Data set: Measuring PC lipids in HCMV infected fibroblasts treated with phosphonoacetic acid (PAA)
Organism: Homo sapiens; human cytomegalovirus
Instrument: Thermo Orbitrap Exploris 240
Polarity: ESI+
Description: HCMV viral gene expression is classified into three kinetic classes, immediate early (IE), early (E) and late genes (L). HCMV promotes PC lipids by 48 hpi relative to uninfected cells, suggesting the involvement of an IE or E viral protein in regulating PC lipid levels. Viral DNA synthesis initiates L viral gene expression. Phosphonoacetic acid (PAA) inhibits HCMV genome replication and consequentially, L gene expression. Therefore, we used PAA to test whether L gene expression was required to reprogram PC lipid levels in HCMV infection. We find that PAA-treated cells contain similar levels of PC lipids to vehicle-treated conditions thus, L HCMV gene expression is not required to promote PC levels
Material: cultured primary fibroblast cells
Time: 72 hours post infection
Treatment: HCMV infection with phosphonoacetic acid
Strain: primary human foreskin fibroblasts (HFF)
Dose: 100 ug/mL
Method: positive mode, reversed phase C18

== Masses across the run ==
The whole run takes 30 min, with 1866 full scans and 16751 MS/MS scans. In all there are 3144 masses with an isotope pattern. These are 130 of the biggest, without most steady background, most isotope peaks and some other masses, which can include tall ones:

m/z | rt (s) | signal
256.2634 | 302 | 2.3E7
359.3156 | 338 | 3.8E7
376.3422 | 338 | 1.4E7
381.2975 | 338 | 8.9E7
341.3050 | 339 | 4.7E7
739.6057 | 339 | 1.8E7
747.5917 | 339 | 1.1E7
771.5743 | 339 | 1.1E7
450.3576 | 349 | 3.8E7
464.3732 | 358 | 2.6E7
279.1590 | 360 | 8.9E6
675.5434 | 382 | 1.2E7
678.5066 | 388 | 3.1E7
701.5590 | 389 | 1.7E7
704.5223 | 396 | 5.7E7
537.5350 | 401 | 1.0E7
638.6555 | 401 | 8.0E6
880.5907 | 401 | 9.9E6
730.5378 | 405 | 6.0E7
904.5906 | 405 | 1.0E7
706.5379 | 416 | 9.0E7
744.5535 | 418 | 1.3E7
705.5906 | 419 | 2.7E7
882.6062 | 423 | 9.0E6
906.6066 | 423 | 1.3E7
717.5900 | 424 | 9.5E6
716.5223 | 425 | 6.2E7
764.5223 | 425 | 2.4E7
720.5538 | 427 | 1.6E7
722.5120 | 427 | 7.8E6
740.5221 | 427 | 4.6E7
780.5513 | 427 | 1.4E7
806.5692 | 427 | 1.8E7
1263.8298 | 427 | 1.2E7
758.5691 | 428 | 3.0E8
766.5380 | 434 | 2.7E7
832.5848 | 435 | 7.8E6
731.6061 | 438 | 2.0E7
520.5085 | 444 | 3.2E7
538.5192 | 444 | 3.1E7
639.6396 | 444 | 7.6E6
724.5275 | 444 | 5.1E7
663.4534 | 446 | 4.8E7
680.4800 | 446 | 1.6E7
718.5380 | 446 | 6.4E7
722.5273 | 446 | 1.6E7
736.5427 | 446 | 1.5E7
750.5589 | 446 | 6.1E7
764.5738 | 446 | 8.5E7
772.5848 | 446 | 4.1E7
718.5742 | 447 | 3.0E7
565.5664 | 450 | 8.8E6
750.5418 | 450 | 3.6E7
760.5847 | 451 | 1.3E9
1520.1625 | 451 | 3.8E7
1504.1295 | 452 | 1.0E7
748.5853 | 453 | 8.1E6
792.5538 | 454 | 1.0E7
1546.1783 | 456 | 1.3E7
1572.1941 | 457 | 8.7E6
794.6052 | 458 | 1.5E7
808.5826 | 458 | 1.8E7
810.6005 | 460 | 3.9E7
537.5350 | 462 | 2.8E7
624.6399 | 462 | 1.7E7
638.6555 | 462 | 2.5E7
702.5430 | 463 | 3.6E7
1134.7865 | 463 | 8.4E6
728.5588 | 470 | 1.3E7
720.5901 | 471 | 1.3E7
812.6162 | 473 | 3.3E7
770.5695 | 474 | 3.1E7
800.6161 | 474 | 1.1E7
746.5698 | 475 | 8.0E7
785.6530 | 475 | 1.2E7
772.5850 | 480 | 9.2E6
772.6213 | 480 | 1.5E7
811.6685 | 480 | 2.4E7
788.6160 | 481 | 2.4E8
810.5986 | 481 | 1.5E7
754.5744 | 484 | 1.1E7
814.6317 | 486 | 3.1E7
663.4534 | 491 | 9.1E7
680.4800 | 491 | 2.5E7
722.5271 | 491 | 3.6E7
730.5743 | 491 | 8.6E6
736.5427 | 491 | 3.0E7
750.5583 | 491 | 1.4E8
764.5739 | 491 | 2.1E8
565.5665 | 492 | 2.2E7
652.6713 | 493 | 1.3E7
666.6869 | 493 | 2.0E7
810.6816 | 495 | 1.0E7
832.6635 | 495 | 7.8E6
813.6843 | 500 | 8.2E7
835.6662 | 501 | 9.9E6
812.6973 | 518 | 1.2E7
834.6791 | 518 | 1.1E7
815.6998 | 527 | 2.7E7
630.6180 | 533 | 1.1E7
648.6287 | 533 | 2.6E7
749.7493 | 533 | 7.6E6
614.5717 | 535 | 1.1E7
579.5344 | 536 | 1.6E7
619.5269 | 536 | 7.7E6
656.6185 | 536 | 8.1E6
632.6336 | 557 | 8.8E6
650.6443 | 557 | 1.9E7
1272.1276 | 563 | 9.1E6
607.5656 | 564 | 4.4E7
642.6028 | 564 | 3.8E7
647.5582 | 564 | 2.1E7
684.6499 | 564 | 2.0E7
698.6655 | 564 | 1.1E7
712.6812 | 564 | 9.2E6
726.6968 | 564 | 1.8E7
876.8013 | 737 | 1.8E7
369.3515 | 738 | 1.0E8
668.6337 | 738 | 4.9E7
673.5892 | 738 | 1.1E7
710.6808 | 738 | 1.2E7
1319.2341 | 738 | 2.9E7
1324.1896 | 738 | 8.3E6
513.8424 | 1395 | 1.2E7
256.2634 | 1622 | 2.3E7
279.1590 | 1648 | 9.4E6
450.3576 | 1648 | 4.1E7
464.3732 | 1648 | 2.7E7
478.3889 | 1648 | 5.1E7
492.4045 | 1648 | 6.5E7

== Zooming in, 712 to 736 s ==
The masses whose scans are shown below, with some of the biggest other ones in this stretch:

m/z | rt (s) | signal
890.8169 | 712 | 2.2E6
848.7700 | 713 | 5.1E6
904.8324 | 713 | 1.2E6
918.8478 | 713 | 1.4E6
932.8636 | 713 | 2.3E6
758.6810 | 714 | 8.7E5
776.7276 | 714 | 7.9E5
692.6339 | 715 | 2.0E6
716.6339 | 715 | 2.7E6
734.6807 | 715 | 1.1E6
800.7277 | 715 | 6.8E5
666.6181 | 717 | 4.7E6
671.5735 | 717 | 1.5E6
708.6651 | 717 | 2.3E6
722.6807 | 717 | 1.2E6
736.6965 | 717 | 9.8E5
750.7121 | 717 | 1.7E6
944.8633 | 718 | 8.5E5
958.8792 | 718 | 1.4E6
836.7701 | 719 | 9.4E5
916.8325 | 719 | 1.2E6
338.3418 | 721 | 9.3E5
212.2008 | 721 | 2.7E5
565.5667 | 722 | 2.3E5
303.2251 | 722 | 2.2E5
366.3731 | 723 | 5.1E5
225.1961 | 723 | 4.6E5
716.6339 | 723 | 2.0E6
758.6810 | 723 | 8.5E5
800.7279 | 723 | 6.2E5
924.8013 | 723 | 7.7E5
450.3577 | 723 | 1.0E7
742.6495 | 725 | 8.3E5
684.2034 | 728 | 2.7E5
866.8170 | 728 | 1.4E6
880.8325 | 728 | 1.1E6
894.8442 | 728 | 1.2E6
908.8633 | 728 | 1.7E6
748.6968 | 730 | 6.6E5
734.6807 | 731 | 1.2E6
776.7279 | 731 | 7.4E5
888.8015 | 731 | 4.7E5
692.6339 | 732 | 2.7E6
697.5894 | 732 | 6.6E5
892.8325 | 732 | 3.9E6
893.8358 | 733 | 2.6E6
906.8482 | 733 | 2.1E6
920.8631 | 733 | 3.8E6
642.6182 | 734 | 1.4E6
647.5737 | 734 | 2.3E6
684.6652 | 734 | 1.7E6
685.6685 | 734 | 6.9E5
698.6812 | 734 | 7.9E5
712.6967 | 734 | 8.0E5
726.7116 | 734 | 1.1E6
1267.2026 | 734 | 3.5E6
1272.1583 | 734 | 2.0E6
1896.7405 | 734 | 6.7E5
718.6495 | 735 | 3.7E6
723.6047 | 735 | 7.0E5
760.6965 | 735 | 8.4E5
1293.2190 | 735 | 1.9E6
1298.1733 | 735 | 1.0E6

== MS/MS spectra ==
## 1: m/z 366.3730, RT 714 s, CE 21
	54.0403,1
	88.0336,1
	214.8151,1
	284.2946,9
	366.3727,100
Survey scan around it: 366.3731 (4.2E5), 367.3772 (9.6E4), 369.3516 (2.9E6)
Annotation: Ion formula C24H48NO+; adduct and structure open. (p = 0.92)

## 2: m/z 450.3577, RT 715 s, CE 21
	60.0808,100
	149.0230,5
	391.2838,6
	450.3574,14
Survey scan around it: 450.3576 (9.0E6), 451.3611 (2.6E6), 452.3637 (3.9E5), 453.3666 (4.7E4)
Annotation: Fragments: 391.2838 C24H39O4+, 149.0230 C8H5O3+, 60.0808 C3H10N+. Ion formula C27H48NO4+; adduct and structure open. (p = 0.97)

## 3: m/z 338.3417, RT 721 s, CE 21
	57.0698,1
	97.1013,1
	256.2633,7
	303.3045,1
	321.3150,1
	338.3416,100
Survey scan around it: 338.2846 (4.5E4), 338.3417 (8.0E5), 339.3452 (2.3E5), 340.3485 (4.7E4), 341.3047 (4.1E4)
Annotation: Peaks explained: 321.3150 C22H41O+, 256.2633 C16H34NO+. Ion formula C22H44NO+; adduct and structure open. (p = 0.99).
Possible structures for C22H43NO [M+H]+ (probability):
- 0.26 N-cyclohexylhexadecanamide, CCCCCCCCCCCCCCCC(=O)NC1CCCCC1
- 0.74 not listed

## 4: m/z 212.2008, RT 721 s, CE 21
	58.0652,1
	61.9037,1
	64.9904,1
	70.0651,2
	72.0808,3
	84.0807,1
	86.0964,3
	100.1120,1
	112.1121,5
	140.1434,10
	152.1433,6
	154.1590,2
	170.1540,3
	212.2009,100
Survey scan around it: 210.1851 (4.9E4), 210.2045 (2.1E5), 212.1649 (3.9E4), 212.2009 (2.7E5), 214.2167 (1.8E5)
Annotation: Assigned ions: 170.1540 C10H20NO+, 152.1433 C10H18N+, 140.1434 C9H18N+, 112.1121 C7H14N+, 86.0964 C5H12N+, 72.0808 C4H10N+. Ion formula C13H26NO+; adduct and structure open. (p = 0.99)

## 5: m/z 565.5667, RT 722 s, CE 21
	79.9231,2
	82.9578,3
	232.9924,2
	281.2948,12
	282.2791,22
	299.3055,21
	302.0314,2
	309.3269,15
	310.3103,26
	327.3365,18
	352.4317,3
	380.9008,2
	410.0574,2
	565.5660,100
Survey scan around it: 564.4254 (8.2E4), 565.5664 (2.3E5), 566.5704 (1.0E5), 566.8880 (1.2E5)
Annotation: [M+H]+ of C36H72N2O2; probably N-[2-(hexadecanoylamino)ethyl]octadecanamide, CCCCCCCCCCCCCCCCCC(=O)NCCNC(=O)CCCCCCCCCCCCCCC or a near isomer. (p = 0.72)

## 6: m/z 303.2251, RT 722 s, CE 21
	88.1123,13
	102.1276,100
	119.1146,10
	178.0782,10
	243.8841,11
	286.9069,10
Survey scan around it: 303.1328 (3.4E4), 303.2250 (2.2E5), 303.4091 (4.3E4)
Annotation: Formula: undetermined. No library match.

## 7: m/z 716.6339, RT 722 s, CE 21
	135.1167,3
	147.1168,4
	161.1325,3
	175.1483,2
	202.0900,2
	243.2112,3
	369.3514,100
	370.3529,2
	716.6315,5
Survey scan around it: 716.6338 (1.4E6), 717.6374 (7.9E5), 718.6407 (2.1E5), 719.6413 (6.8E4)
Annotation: Fragment formulas: 369.3514 C27H45+, 147.1168 C11H15+. Fragments are those of a cholesteryl ester. Mass fits CE 22:5, C49H78O2, as [M+NH4]+.

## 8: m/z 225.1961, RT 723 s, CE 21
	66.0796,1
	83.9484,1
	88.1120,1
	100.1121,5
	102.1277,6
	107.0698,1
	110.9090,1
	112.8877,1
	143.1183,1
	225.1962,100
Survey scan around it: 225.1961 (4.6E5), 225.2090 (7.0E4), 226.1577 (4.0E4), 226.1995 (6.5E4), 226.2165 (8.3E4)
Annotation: Dicyclohexylurea, O=C(NC1CCCCC1)NC1CCCCC1; C13H24N2O, [M+H]+. No standard was run. (p = 0.91).
Possible structures for C13H24N2O [M+H]+ (probability):
- 0.91 Dicyclohexylurea, O=C(NC1CCCCC1)NC1CCCCC1
- 0.09 not listed

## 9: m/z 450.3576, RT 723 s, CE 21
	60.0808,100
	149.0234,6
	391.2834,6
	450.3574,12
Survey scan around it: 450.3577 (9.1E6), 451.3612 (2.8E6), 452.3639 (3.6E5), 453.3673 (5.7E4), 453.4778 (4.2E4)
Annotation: Ion formula C27H48NO4+; adduct and structure open. (p = 0.97)

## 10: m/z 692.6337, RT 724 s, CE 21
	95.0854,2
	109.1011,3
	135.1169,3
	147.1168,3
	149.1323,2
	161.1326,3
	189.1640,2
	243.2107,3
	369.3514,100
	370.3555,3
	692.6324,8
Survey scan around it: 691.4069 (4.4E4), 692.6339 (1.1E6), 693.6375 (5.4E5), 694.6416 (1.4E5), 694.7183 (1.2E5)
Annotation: [M+NH4]+ of CE 20:3, C47H78O2 (rule-based lipid annotation). The chain is known only by its carbons and double bonds.

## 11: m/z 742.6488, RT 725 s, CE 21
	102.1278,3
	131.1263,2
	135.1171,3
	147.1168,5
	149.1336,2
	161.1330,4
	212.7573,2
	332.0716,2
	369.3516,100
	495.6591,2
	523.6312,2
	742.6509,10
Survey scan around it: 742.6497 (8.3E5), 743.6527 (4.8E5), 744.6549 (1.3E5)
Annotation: [M+NH4]+ of CE 24:6, C51H80O2 (rule-based lipid annotation). The chain is known only by its carbons and double bonds.

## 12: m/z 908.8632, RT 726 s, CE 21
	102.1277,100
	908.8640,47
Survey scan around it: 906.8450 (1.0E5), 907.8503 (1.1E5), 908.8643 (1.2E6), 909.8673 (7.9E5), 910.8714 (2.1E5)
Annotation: Ion formula C57H114NO6+; adduct and structure open. (p = 0.99)

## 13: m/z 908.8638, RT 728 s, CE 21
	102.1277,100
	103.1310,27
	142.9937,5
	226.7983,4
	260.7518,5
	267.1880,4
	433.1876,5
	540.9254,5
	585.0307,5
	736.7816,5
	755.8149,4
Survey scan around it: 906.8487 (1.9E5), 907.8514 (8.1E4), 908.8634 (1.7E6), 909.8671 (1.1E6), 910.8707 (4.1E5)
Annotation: Ion formula C57H114NO6+; adduct and structure open. (p = 1.00)

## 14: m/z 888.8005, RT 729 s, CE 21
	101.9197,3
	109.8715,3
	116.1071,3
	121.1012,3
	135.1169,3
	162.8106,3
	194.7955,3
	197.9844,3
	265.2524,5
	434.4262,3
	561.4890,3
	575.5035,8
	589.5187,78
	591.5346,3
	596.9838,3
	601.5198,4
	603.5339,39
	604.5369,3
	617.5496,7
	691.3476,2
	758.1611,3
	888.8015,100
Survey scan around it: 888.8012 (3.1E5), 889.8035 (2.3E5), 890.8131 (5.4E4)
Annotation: Assigned ions: 603.5339 C39H71O4+, 589.5187 C38H69O4+. Ion formula probably C56H106NO6+.

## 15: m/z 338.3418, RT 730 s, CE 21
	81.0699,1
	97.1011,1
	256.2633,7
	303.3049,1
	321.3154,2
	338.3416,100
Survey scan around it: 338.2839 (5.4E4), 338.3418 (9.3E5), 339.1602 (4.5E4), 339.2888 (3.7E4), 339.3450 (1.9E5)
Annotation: Ion formula C22H44NO+; adduct and structure open. (p = 0.99)

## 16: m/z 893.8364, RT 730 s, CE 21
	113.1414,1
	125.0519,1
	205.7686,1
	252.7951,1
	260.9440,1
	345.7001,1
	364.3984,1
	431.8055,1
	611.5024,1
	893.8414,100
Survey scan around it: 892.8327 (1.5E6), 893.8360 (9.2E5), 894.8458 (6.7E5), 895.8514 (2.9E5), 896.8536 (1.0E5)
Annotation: Ion formula probably C56H110NO6+. The selected precursor is its M+1 isotope peak.

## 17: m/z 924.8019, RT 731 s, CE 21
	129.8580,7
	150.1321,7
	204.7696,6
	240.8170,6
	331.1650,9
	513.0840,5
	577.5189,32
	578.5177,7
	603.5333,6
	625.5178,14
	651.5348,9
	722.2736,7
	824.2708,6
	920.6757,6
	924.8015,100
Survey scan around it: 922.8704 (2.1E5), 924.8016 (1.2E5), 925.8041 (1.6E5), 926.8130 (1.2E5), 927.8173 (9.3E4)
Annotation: Peaks explained: 651.5348 C43H71O4+, 625.5178 C41H69O4+, 603.5333 C39H71O4+, 577.5189 C37H69O4+. triacylglycerol; TG 56:6; C59H102O6; [M+NH4]+.

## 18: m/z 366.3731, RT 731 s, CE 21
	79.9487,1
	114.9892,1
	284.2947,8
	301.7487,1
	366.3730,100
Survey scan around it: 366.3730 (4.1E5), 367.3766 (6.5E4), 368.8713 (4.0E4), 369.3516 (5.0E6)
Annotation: Ion formula C24H48NO+; adduct and structure open. (p = 0.94).
Possible structures for C24H47NO [M+H]+ (probability):
- 0.14 N-cyclohexyloctadecanamide, CCCCCCCCCCCCCCCCCC(=O)NC1CCCCC1
- 0.86 not listed

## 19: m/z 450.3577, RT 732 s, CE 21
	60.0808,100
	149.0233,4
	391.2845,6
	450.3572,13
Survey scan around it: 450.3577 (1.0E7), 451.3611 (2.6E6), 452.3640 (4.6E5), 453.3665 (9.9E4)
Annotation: Ion formula C27H48NO4+; adduct and structure open. (p = 0.97)

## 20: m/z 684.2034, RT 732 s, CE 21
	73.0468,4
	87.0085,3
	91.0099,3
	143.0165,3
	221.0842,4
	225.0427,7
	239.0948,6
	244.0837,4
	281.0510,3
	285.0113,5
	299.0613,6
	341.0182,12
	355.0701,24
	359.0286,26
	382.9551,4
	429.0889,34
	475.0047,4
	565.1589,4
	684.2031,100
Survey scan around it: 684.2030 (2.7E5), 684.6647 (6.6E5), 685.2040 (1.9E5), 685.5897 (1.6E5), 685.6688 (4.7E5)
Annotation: Reads as siloxane background ion. (p = 0.95) The spectrum may be mixed.

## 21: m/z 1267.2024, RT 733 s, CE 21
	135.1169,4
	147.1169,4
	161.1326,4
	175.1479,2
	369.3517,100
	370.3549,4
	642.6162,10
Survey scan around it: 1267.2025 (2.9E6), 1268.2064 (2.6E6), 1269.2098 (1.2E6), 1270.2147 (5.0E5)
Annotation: [2M+NH4]+ of C43H76O2; a weak lead is Cholesteryl palmitate, CCCCCCCCCCCCCCCC(=O)OC1CCC2(C)C(=CCC3C2CCC2(C)C(C(C)CCCC(C)C)CCC32)C1 or something close to it. (p = 0.57) Likely class: Steroids and steroid derivatives. Another ion of the same compound would help confirm this.

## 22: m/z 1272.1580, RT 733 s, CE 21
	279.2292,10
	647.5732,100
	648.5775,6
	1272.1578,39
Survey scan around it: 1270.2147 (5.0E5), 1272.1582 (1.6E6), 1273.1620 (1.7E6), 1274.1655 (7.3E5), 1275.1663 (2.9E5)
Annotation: Comes out with scan 21, and the two masses fit one molecule, C43H76O2, as [2M+NH4]+ there and [2M+Na]+ here. That would make the ion C86H152NaO4+.

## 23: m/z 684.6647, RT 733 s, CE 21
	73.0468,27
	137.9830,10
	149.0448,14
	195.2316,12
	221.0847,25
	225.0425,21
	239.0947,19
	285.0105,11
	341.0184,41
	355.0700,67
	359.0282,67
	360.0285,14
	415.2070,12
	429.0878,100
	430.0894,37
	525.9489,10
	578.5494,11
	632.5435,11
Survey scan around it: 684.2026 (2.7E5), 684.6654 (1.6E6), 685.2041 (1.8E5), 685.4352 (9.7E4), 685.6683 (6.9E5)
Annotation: Reads as siloxane background ion. (p = 0.95)

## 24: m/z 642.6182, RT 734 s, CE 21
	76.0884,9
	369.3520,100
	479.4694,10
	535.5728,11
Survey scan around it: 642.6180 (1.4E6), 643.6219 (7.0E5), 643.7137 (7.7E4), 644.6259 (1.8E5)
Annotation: Elutes with scan 21, and together they fit one molecule, C43H76O2, as [2M+NH4]+ there and [M+NH4]+ here. [M+NH4]+ of C43H76O2; a weak lead is Cholesteryl palmitate, CCCCCCCCCCCCCCCC(=O)OC1CCC2(C)C(=CCC3C2CCC2(C)C(C(C)CCCC(C)C)CCC32)C1 or something close to it. (p = 0.60)

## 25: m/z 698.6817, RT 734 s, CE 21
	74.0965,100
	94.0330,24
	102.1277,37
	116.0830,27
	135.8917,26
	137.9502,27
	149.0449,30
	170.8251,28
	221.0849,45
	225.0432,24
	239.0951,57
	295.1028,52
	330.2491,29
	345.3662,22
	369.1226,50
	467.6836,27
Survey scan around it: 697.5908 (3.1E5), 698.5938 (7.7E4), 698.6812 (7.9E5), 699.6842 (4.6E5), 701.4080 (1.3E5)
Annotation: Formula: undetermined. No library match.

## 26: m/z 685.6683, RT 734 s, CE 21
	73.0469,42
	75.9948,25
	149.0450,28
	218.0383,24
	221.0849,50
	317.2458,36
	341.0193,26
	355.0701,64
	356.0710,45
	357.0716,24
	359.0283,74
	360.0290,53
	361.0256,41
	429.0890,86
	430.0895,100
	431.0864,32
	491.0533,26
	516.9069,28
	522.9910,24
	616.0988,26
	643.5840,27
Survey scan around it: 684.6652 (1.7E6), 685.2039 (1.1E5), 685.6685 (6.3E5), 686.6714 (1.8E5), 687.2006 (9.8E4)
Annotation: Reads as siloxane background ion. This scan alone may not settle the call. (p = 0.93)

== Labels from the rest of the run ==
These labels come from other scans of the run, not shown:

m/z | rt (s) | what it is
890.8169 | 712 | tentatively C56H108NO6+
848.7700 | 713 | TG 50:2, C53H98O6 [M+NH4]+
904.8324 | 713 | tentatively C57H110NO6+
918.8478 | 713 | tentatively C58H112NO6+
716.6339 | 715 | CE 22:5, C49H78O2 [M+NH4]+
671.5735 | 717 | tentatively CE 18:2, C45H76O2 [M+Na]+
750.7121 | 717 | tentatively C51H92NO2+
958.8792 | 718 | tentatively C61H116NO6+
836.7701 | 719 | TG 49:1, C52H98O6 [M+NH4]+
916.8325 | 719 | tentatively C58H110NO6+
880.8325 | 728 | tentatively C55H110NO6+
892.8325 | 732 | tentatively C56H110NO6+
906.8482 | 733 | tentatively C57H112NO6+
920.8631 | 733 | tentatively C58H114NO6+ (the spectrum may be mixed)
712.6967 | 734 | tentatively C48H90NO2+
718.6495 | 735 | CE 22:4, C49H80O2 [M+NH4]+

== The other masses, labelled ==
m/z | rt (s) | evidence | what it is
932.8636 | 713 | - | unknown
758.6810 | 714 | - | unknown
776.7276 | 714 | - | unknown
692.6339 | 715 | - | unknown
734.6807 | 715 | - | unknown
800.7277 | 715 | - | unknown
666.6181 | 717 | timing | probably [M+NH4]+ of the molecule that gives 671.5735 (tentatively CE 18:2)
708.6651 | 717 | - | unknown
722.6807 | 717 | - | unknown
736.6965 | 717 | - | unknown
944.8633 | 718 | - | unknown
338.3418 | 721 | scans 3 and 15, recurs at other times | C22H44NO+ (perhaps background, or a peak's tail)
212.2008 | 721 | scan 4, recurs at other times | C13H26NO+ (perhaps background, or a peak's tail)
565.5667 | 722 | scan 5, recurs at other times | likely N-[2-(hexadecanoylamino)ethyl]octadecanamide or an isomer, C36H72N2O2 [M+H]+, usually a lab contaminant (perhaps background, or a peak's tail)
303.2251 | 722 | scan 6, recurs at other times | unknown (perhaps background, or a peak's tail)
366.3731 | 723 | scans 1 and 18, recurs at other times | C24H48NO+ (perhaps background, or a peak's tail)
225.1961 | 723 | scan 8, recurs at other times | Dicyclohexylurea, C13H24N2O [M+H]+, usually a lab contaminant (perhaps background, or a peak's tail)
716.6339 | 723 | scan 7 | CE 22:5, C49H78O2 [M+NH4]+
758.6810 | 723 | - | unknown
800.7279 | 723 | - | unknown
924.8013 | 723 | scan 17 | TG 56:6, C59H102O6 [M+NH4]+
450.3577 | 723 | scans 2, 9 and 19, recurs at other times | C27H48NO4+ (perhaps background, or a peak's tail)
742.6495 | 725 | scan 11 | CE 24:6, C51H80O2 [M+NH4]+
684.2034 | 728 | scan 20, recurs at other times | probably a siloxane background ion (perhaps background, or a peak's tail)
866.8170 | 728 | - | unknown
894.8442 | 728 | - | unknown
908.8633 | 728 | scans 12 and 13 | C57H114NO6+
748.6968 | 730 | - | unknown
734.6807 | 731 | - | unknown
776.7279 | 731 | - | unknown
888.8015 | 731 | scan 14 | tentatively C56H106NO6+
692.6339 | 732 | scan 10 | CE 20:3, C47H78O2 [M+NH4]+
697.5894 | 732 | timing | probably [M+Na]+ of the molecule that gives 692.6339 (CE 20:3)
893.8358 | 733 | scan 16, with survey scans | probably an isotope peak of 892.8325
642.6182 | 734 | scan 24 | tentatively Cholesteryl palmitate or an isomer, C43H76O2 [M+NH4]+
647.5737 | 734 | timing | probably [M+Na]+ of the molecule that gives 642.6182 (tentatively Cholesteryl palmitate or an isomer)
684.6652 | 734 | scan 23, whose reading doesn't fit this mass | unknown
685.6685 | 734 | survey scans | probably an isotope peak of 684.6652
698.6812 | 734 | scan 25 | unknown
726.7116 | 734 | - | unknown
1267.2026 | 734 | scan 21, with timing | probably [2M+NH4]+ of the molecule that gives 642.6182 (tentatively Cholesteryl palmitate or an isomer)
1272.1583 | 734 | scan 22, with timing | probably [2M+Na]+ of the molecule that gives 642.6182 (tentatively Cholesteryl palmitate or an isomer)
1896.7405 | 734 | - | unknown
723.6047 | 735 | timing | probably [M+Na]+ of the molecule that gives 718.6495 (CE 22:4)
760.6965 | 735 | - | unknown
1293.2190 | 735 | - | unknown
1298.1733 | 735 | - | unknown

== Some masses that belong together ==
- At 717 s, 2 masses probably come from one molecule, tentatively CE 18:2 (C45H76O2): 671.5735 [M+Na]+ and 666.6181 [M+NH4]+.
- At 732 s, 2 masses probably come from one molecule, CE 20:3 (C47H78O2): 692.6339 [M+NH4]+ and 697.5894 [M+Na]+.
- At 734 s, 4 masses probably come from one molecule, tentatively Cholesteryl palmitate or an isomer (C43H76O2): 642.6182 [M+NH4]+, 647.5737 [M+Na]+, 1272.1583 [2M+Na]+ and 1267.2026 [2M+NH4]+.
- At 735 s, 2 masses probably come from one molecule, CE 22:4 (C49H80O2): 718.6495 [M+NH4]+ and 723.6047 [M+Na]+.